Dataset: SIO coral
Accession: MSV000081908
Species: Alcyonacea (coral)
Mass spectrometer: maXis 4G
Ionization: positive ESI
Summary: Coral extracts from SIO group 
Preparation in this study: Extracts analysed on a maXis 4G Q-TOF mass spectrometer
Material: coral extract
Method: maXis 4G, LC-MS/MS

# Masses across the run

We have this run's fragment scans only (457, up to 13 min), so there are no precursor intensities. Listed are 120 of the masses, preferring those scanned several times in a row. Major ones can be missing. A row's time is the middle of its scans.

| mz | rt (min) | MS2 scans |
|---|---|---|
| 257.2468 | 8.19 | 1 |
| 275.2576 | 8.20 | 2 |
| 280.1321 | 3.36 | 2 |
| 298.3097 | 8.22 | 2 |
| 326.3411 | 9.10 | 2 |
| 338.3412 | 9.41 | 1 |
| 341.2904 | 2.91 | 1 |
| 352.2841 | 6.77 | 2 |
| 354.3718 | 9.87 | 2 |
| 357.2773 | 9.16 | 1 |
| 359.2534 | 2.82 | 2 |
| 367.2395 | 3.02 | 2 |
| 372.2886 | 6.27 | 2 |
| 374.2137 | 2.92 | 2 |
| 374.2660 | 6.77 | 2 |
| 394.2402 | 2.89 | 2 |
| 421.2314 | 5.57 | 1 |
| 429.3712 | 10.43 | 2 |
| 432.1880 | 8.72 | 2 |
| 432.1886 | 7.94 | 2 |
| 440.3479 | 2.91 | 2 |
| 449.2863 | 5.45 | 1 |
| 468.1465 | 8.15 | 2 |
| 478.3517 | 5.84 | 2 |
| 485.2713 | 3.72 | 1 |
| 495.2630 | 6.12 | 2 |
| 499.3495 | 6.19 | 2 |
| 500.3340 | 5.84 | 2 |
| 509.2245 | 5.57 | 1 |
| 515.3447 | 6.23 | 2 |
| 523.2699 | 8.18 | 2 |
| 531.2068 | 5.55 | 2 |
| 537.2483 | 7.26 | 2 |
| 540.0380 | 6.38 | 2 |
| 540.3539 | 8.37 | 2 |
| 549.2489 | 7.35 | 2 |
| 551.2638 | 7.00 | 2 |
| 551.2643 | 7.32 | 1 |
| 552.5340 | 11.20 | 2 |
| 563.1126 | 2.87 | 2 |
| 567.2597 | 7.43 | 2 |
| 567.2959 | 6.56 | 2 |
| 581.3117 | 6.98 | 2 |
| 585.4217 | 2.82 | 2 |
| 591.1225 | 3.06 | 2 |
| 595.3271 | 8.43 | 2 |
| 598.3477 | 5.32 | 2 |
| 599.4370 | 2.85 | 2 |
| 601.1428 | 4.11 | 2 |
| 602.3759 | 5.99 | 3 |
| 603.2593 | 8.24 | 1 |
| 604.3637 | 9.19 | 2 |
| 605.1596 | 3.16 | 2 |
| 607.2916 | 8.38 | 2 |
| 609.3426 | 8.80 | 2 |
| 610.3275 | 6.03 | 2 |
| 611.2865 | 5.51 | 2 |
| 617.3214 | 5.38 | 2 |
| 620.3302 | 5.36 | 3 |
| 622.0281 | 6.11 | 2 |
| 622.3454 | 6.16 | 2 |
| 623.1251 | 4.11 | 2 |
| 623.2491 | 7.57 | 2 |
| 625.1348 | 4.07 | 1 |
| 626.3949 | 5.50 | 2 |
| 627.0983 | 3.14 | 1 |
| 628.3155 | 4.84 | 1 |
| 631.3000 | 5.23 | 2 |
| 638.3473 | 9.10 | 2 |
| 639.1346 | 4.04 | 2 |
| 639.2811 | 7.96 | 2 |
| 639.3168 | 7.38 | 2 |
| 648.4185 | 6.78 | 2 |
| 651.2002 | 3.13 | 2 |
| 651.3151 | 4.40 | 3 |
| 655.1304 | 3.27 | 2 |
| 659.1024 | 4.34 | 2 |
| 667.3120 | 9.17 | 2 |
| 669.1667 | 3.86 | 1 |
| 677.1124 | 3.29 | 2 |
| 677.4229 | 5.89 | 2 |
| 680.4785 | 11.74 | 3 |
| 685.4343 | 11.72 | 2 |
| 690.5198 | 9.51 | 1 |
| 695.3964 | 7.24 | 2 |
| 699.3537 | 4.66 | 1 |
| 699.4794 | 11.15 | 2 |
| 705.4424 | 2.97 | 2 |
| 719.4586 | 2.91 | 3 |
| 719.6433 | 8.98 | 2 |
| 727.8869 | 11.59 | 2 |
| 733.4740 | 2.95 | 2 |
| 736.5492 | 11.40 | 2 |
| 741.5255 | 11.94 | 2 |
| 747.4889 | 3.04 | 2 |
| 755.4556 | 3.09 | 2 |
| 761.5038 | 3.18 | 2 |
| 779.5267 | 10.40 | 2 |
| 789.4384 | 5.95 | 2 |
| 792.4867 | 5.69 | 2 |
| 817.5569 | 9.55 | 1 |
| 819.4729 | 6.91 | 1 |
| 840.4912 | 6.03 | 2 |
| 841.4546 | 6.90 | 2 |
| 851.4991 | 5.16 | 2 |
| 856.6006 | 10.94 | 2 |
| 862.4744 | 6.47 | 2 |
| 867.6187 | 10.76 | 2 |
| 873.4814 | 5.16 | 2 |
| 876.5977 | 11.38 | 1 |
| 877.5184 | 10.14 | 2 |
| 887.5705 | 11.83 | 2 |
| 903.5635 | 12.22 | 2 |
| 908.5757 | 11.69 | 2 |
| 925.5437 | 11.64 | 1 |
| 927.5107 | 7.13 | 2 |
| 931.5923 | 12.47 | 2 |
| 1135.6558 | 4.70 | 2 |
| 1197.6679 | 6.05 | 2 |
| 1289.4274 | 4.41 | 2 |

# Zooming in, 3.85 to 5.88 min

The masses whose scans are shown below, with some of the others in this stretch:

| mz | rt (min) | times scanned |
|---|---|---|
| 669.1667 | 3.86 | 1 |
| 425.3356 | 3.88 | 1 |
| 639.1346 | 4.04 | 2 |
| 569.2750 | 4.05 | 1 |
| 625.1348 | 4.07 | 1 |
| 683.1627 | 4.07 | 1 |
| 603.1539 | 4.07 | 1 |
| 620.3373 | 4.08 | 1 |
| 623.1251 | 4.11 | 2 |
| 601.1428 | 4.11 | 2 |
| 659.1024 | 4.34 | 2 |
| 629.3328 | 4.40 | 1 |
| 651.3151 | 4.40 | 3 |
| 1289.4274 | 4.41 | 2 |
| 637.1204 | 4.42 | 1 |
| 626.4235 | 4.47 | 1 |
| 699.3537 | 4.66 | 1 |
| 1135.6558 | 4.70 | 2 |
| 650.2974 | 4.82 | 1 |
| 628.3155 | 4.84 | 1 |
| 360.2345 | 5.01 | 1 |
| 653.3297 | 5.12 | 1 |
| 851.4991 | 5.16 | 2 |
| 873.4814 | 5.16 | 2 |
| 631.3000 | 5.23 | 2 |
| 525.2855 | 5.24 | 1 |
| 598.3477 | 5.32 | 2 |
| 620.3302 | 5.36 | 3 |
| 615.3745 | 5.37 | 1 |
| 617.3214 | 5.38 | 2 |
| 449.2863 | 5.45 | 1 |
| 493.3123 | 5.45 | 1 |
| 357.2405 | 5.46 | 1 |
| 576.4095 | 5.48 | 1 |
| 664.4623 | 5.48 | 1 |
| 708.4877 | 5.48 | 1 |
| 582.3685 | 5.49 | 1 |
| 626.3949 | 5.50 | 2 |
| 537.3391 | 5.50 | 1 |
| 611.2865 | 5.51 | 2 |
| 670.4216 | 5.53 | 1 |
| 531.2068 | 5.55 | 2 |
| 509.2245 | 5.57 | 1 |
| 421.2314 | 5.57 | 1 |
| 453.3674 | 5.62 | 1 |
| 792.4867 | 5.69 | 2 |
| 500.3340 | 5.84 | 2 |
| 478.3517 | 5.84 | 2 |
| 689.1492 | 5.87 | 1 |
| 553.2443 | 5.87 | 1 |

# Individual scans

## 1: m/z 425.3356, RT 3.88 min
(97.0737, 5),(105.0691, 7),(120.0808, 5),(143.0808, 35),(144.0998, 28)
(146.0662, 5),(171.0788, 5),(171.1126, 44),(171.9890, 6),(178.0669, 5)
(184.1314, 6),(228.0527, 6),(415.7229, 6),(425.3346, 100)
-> Low-mass fragments fit 143.0808 C6H11N2O2+, 120.0808 C8H10N+, 105.0691 C8H9+.

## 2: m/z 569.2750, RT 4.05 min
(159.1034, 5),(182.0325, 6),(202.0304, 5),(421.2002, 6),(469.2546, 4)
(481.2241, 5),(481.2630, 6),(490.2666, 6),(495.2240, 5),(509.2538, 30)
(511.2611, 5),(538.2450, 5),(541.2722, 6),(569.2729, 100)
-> Ion formula probably C33H37N4O5+. This scan alone may not settle the call.
Peaks:
569.2729 C33H37N4O5+ (precursor)
509.2538 C31H33N4O3+ (C2H4O2 lost)
495.2240 C31H31N2O4+ (C2H6N2O lost)
182.0325 C7H6N2O4+•
159.1034 C11H13N+•
Candidates for C33H36N4O5 [M+H]+, with the chance of each:
C=CC1C2=Cc3[nH]c(c(CCC(=O)O)c3C)C=c3[nH]c(c(C)c3CCC(=O)O)=Cc3[nH]c(c(=CO)c3C)=CC(=C1C)N2, p=0.18
C=Cc1c2[nH]c(c1C)C=C1NC(Cc3[nH]c(c(CCC(=O)O)c3C)C=c3[nH]c(c(C)c3CCC(=O)O)=C2)C(C)=C1C=O, p=0.14
C=CC1=C(C)C2NC1=Cc1[nH]c(c(CCC(=O)O)c1C)C=c1[nH]c(c(C)c1CCC(=O)O)=Cc1[nH]c(c(C=C)c1C)O2, p=0.04
none of these, p=0.64

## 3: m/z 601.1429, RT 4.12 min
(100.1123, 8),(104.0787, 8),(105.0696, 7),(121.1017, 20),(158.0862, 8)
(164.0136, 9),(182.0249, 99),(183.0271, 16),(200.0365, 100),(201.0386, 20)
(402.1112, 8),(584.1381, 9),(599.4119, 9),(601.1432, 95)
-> Low-mass fragments fit 105.0696 C8H9+, 100.1123 C6H14N+.

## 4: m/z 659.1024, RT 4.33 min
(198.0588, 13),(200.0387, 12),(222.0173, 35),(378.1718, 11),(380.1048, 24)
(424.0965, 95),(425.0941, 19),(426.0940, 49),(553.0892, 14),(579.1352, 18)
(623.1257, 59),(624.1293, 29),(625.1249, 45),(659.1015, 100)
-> Precursor loses HCl to 623.1257, HPO3 to 579.1352.

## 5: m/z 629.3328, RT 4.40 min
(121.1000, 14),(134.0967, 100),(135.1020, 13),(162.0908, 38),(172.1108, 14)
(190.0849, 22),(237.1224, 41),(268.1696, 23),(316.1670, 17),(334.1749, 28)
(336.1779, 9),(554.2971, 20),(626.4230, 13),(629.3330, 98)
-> Low-mass fragments fit 172.1108 C12H14N+, 134.0967 C9H12N+, 121.1000 C9H13+.

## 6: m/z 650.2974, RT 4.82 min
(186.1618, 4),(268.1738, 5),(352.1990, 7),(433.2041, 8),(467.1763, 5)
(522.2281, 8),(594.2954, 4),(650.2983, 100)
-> [M+Na]+ of C32H45N5O6S; a weak lead is Ulongamide A, CCCC1NC(=O)c2csc(n2)C(C)NC(=O)C(C(C)C)N(C)C(=O)C(Cc2ccccc2)N(C)C(=O)C(C)OC(=O)C1C or something close to it. This ion alone may not settle the call.
Peaks:
650.2983 C32H45N5NaO6S+ (precursor)
594.2954 C31H45N3NaO5S+ (CN2O lost)
467.1763 C29H27N2O2S+

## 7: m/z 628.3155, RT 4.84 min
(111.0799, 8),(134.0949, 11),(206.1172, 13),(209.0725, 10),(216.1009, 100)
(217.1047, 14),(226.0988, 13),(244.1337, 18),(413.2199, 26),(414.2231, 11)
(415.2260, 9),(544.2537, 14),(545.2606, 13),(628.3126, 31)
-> Comes out with scan 6, and together they fit one molecule, C32H45N5O6S, as [M+Na]+ there and [M+H]+ here. [M+H]+ of C32H45N5O6S; a weak lead is Ulongamide A, CCCC1NC(=O)c2csc(n2)C(C)NC(=O)C(C(C)C)N(C)C(=O)C(Cc2ccccc2)N(C)C(=O)C(C)OC(=O)C1C or something close to it.
Peaks:
628.3126 C32H46N5O6S+ (precursor)
244.1337 C15H18NO2+
226.0988 C15H14O2+•
216.1009 C13H14NO2+
206.1172 C12H16NO2+
111.0799 C7H11O+
Candidates for C32H45N5O6S [M+H]+, with the chance of each:
Ulongamide A, CCCC1NC(=O)c2csc(n2)C(C)NC(=O)C(C(C)C)N(C)C(=O)C(Cc2ccccc2)N(C)C(=O)C(C)OC(=O)C1C, p=0.35
CCCC1NC(=O)c2cnc(s2)C(C)NC(=O)C(C(C)C)N(C)C(=O)C(Cc2ccccc2)N(C)C(=O)C(C)OC(=O)C1C, p=0.13
guineamide B, CC1NC(=O)C(Cc2ccccc2)N(C)C(=O)C(C(C)C)N(C)C(=O)C(C(C)C)OC(=O)C(C)C(C)NC(=O)c2csc1n2, p=0.03
none of these, p=0.49

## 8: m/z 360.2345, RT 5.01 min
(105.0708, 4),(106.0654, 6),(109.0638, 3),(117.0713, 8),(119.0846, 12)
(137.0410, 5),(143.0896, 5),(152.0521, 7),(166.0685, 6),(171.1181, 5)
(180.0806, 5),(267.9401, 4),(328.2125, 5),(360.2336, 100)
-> Ion formula probably C22H34NOS+.

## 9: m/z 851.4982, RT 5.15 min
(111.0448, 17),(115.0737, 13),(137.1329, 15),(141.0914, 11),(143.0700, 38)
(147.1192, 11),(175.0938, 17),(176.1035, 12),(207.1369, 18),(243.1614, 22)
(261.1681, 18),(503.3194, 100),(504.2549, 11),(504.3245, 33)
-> Low-mass fragments fit 143.0700 C7H11O3+, 141.0914 C8H13O2+, 137.1329 C10H17+.

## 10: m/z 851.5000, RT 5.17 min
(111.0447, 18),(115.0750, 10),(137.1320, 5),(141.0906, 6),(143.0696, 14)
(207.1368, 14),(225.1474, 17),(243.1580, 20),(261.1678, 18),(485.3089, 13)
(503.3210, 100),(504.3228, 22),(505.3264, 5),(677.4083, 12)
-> Low-mass fragments fit 141.0906 C8H13O2+, 137.1320 C10H17+, 115.0750 C6H11O2+.

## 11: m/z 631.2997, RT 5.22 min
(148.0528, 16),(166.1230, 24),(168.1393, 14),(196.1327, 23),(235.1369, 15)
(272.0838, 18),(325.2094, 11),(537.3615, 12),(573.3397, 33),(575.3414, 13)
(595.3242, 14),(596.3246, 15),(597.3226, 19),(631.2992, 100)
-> Precursor loses HCl to 595.3242. Low-mass fragments fit 166.1230 C10H16NO+.

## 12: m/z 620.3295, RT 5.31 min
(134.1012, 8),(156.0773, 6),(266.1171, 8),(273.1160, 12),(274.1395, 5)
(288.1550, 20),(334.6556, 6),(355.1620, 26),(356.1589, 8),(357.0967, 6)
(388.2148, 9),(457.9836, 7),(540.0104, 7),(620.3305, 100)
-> [M+Na]+ of C33H47N3O7, probably Yanucamide A, C#CCCCC1OC(=O)CCNC(=O)C(Cc2ccccc2)N(C)C(=O)C(C(C)C)OC(=O)C(C(C)C)NC(=O)C1(C)C. Class: Peptidomimetics.
Peaks:
620.3305 C33H47N3NaO7+ (precursor)
357.0967 C19H17O7+
356.1589 C19H22N3O4+
355.1620 C18H24N2NaO4+
266.1171 C17H16NO2+
156.0773 C9H11NNa+
Candidates for C33H47N3O7 [M+Na]+, with the chance of each:
Yanucamide A, C#CCCCC1OC(=O)CCNC(=O)C(Cc2ccccc2)N(C)C(=O)C(C(C)C)OC(=O)C(C(C)C)NC(=O)C1(C)C, p=0.72
none of these, p=0.28

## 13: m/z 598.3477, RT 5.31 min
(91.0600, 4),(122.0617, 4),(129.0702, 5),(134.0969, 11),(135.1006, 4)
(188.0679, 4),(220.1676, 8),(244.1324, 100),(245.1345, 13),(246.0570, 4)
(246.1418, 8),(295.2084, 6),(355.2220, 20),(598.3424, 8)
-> Elutes with scan 12, and together they fit one molecule, C33H47N3O7, as [M+Na]+ there and [M+H]+ here. So this ion is probably C33H48N3O7+.
Peaks:
598.3424 C33H48N3O7+ (precursor)
355.2220 C18H31N2O5+
244.1324 C15H18NO2+
134.0969 C9H12N+
129.0702 C10H9+
Candidates for C33H47N3O7 [M+H]+, with the chance of each:
Yanucamide A, C#CCCCC1OC(=O)CCNC(=O)C(Cc2ccccc2)N(C)C(=O)C(C(C)C)OC(=O)C(C(C)C)NC(=O)C1(C)C, p=0.50
none of these, p=0.50

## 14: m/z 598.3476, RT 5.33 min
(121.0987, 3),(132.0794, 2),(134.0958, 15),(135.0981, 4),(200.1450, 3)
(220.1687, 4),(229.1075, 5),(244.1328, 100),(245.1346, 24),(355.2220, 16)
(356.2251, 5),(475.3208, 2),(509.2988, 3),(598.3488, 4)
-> Comes out with scan 12, and the two masses fit one molecule, C33H47N3O7, as [M+Na]+ there and [M+H]+ here. The ion is then C33H48N3O7+.
Peaks:
598.3488 C33H48N3O7+ (precursor)
355.2220 C18H31N2O5+
244.1328 C15H18NO2+
229.1075 C11H17O5+
220.1687 C14H22NO+
134.0958 C9H12N+
Candidates for C33H47N3O7 [M+H]+, with the chance of each:
Yanucamide A, C#CCCCC1OC(=O)CCNC(=O)C(Cc2ccccc2)N(C)C(=O)C(C(C)C)OC(=O)C(C(C)C)NC(=O)C1(C)C, p=0.50
none of these, p=0.50

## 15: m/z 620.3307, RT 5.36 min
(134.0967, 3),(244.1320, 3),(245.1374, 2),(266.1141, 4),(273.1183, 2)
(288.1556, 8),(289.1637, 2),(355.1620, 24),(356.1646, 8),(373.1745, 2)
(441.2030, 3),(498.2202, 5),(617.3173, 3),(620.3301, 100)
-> [M+Na]+ of C33H47N3O7; best candidate, uncertain: Yanucamide A, C#CCCCC1OC(=O)CCNC(=O)C(Cc2ccccc2)N(C)C(=O)C(C(C)C)OC(=O)C(C(C)C)NC(=O)C1(C)C. Class: Peptidomimetics.
Peaks:
620.3301 C33H47N3NaO7+ (precursor)
355.1620 C18H24N2NaO4+
289.1637 C14H25O6+
245.1374 C12H21O5+
244.1320 C15H18NO2+
134.0967 C9H12N+
Candidates for C33H47N3O7 [M+Na]+, with the chance of each:
Yanucamide A, C#CCCCC1OC(=O)CCNC(=O)C(Cc2ccccc2)N(C)C(=O)C(C(C)C)OC(=O)C(C(C)C)NC(=O)C1(C)C, p=0.55
none of these, p=0.45

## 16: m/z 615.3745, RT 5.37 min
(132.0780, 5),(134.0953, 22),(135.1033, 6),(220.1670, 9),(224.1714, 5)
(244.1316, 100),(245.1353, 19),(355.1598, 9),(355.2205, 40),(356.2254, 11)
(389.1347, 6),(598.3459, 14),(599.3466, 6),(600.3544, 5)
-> Appears at about the same time as scan 12, and the two masses fit one molecule, C33H47N3O7, as [M+Na]+ there and [M+NH4]+ here. [M+NH4]+ of C33H47N3O7, probably Yanucamide A, C#CCCCC1OC(=O)CCNC(=O)C(Cc2ccccc2)N(C)C(=O)C(C(C)C)OC(=O)C(C(C)C)NC(=O)C1(C)C.
Peaks:
598.3459 C33H48N3O7+ (NH3 lost)
389.1347 C19H21N2O7+
355.2205 C18H31N2O5+
355.1598 C15H23N4O6+
244.1316 C15H18NO2+
134.0953 C9H12N+
Candidates for C33H47N3O7 [M+NH4]+, with the chance of each:
Yanucamide A, C#CCCCC1OC(=O)CCNC(=O)C(Cc2ccccc2)N(C)C(=O)C(C(C)C)OC(=O)C(C(C)C)NC(=O)C1(C)C, p=0.70
none of these, p=0.30

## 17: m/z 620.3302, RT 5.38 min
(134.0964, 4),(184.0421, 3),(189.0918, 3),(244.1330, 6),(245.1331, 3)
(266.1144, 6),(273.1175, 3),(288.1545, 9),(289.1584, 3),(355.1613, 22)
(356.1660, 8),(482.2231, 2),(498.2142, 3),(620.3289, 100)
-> [M+Na]+ of C33H47N3O7, probably Yanucamide A, C#CCCCC1OC(=O)CCNC(=O)C(Cc2ccccc2)N(C)C(=O)C(C(C)C)OC(=O)C(C(C)C)NC(=O)C1(C)C.
Peaks:
620.3289 C33H47N3NaO7+ (precursor)
482.2231 C24H33N3NaO6+
355.1613 C18H24N2NaO4+
288.1545 C12H22N3O5+
266.1144 C15H17NNaO2+
244.1330 C15H18NO2+
134.0964 C9H12N+
Candidates for C33H47N3O7 [M+Na]+, with the chance of each:
Yanucamide A, C#CCCCC1OC(=O)CCNC(=O)C(Cc2ccccc2)N(C)C(=O)C(C(C)C)OC(=O)C(C(C)C)NC(=O)C1(C)C, p=0.72
none of these, p=0.28

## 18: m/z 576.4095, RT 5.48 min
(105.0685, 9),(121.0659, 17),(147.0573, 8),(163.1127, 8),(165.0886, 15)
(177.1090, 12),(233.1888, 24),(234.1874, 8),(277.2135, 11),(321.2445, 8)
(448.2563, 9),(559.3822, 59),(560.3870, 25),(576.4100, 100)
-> Ion formula probably C30H58NO9+. The call may need more than this one scan.

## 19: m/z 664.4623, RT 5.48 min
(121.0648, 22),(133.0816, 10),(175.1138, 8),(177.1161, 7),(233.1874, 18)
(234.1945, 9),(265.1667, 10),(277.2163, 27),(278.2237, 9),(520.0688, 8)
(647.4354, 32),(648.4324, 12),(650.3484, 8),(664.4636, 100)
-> The ion is C34H66NO11+. This scan alone may not settle the call.
Peaks:
664.4636 C34H66NO11+ (precursor)
648.4324 C33H62NO11+ (CH4 lost)
647.4354 C34H63O11+ (NH3 lost)
278.2237 C18H30O2+•
277.2163 C18H29O2+
265.1667 C15H23NO3+•
121.0648 C8H9O+

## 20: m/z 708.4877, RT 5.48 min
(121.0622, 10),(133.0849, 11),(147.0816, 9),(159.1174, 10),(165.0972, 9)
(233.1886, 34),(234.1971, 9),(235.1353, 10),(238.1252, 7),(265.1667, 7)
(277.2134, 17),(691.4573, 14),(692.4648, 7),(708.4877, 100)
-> The ion is C36H70NO12+. This scan alone may not settle the call.
Peaks:
708.4877 C36H70NO12+ (precursor)
691.4573 C36H67O12+ (NH3 lost)
265.1667 C15H23NO3+•
235.1353 C17H17N+•
234.1971 C16H26O+•
233.1886 C16H25O+
133.0849 C6H13O3+

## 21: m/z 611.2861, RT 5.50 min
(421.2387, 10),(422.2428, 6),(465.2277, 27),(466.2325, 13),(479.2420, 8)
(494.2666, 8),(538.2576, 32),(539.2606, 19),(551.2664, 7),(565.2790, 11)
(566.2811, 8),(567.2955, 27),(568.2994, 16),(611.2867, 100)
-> Likely formula C35H38N4O6 ([M+H]+, ion C35H39N4O6+). Class: Tetrapyrroles and derivatives.
Peaks:
611.2867 C35H39N4O6+ (precursor)
567.2955 C34H39N4O4+ (CO2 lost)
565.2790 C34H37N4O4+ (CH2O2 lost)
551.2664 C33H35N4O4+ (C2H4O2 lost)
539.2606 C32H35N4O4+ (C3H4O2 lost)
538.2576 C34H36NO5+ (CH3N3O lost)
494.2666 C33H36NO3+
479.2420 C30H31N4O2+
465.2277 C29H29N4O2+
422.2428 C25H32N3O3+

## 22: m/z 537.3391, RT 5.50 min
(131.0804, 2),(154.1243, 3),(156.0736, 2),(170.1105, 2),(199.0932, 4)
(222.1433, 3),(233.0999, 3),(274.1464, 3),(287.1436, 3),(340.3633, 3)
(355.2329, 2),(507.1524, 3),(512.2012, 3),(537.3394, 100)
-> [M+Na]+ of C28H50O8, probably CC(C)(C)CC(C)(C)c1ccc(OCCOCCOCCOCCOCCOCCOCCO)cc1.

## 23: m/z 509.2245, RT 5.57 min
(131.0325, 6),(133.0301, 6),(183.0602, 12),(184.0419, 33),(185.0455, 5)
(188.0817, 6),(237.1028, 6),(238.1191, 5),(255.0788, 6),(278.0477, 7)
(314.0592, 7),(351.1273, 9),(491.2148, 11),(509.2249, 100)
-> Precursor loses H2O to 491.2148.

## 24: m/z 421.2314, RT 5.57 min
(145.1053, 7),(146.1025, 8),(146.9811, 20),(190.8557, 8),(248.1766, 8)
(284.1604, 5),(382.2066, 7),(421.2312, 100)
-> [M+Na]+ of C18H39O7P; best candidate, uncertain: Tri(butoxyethyl)phosphate, CCCCOCCOP(=O)(OCCOCCCC)OCCOCCCC.

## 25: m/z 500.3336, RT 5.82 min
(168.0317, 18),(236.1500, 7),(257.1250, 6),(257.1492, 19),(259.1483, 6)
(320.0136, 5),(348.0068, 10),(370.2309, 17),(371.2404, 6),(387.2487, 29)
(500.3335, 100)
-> Ion formula probably C28H47NNaO5+. This ion alone may not settle the call.
Peaks:
500.3335 C28H47NNaO5+ (precursor)
387.2487 C22H36NaO4+
371.2404 C21H34NNaO3+•
259.1483 C20H19+
257.1492 C15H22NaO2+
257.1250 C12H19NO5+•

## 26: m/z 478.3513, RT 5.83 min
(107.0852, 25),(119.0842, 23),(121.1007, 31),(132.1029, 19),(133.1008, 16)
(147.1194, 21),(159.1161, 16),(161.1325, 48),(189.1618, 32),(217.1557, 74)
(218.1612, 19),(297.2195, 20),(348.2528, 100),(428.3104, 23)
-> Ion formula probably C28H48NO5+.
Peaks:
348.2528 C21H34NO3+
161.1325 C12H17+
159.1161 C12H15+
133.1008 C10H13+
121.1007 C9H13+
119.0842 C9H11+
107.0852 C8H11+

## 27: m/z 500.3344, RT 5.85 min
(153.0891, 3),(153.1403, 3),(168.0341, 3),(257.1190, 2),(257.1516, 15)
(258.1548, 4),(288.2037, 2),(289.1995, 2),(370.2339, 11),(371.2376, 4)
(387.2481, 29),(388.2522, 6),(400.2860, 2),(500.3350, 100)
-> Ion formula probably C28H47NNaO5+.
Peaks:
500.3350 C28H47NNaO5+ (precursor)
387.2481 C22H36NaO4+
370.2339 C21H33NNaO3+
289.1995 C15H29O5+
153.0891 C7H14NaO2+

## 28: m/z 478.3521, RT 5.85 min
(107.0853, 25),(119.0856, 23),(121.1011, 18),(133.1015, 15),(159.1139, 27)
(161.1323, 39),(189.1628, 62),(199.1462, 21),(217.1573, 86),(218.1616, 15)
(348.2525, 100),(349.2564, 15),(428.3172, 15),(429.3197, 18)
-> Ion formula probably C28H48NO5+.
Peaks:
348.2525 C21H34NO3+
217.1573 C15H21O+
189.1628 C14H21+
161.1323 C12H17+
133.1015 C10H13+
121.1011 C9H13+
119.0856 C9H11+
107.0853 C8H11+

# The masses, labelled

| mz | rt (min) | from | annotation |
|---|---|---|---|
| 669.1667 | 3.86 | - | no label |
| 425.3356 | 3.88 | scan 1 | no label |
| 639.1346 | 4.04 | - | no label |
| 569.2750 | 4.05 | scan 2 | tentatively C33H37N4O5+ |
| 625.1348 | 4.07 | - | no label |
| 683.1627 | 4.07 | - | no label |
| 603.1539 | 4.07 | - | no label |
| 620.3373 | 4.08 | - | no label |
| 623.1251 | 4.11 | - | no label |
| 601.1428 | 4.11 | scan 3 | no label |
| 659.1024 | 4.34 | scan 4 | no label |
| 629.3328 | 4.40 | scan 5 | no label |
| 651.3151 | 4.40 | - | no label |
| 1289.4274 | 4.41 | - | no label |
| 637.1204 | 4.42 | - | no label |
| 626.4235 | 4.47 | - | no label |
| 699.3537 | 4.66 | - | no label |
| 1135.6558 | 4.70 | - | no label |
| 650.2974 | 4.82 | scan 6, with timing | probably [M+Na]+ of the molecule that gives 628.3155 (tentatively Ulongamide A or an isomer) |
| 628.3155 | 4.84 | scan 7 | tentatively Ulongamide A or an isomer, C32H45N5O6S [M+H]+ |
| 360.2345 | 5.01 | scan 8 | tentatively C22H34NOS+ |
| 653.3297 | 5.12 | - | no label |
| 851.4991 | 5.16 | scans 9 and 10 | no label |
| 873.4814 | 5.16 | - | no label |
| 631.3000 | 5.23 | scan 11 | no label |
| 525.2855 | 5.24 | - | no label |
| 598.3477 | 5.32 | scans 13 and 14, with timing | probably [M+H]+ of the molecule that gives 615.3745 (likely Yanucamide A) |
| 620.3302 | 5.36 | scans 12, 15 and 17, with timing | probably [M+Na]+ of the molecule that gives 615.3745 (likely Yanucamide A) |
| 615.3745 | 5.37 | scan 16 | likely Yanucamide A, C33H47N3O7 [M+NH4]+ |
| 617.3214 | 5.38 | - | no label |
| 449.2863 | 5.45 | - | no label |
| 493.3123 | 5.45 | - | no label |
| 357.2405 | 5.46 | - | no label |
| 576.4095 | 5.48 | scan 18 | tentatively C30H58NO9+ |
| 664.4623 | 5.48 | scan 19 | probably C34H66NO11+ |
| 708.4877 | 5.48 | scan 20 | probably C36H70NO12+ |
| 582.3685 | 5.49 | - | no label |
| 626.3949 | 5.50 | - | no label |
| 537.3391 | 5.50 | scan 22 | likely CC(C)(C)CC(C)(C)c1ccc(OCCOCCOCCOCCOCCOCCOCCO)cc1, C28H50O8 [M+Na]+, usually a lab contaminant |
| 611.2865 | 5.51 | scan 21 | probably C35H38N4O6 [M+H]+ |
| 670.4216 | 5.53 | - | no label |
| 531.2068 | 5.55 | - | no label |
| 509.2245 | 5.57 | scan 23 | no label |
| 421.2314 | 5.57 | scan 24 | tentatively Tri(butoxyethyl)phosphate, C18H39O7P [M+Na]+, usually a lab contaminant |
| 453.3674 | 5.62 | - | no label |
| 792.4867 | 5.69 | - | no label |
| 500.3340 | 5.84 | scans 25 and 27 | tentatively C28H47NNaO5+ |
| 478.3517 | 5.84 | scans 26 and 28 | tentatively C28H48NO5+ |
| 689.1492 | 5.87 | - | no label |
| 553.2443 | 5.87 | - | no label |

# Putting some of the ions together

- At 4.84 min, 2 masses probably come from one molecule, tentatively Ulongamide A or an isomer (C32H45N5O6S): 628.3155 [M+H]+ and 650.2974 [M+Na]+.
- At 5.37 min, 3 masses probably come from one molecule, likely Yanucamide A (C33H47N3O7): 615.3745 [M+NH4]+, 598.3477 [M+H]+ and 620.3302 [M+Na]+.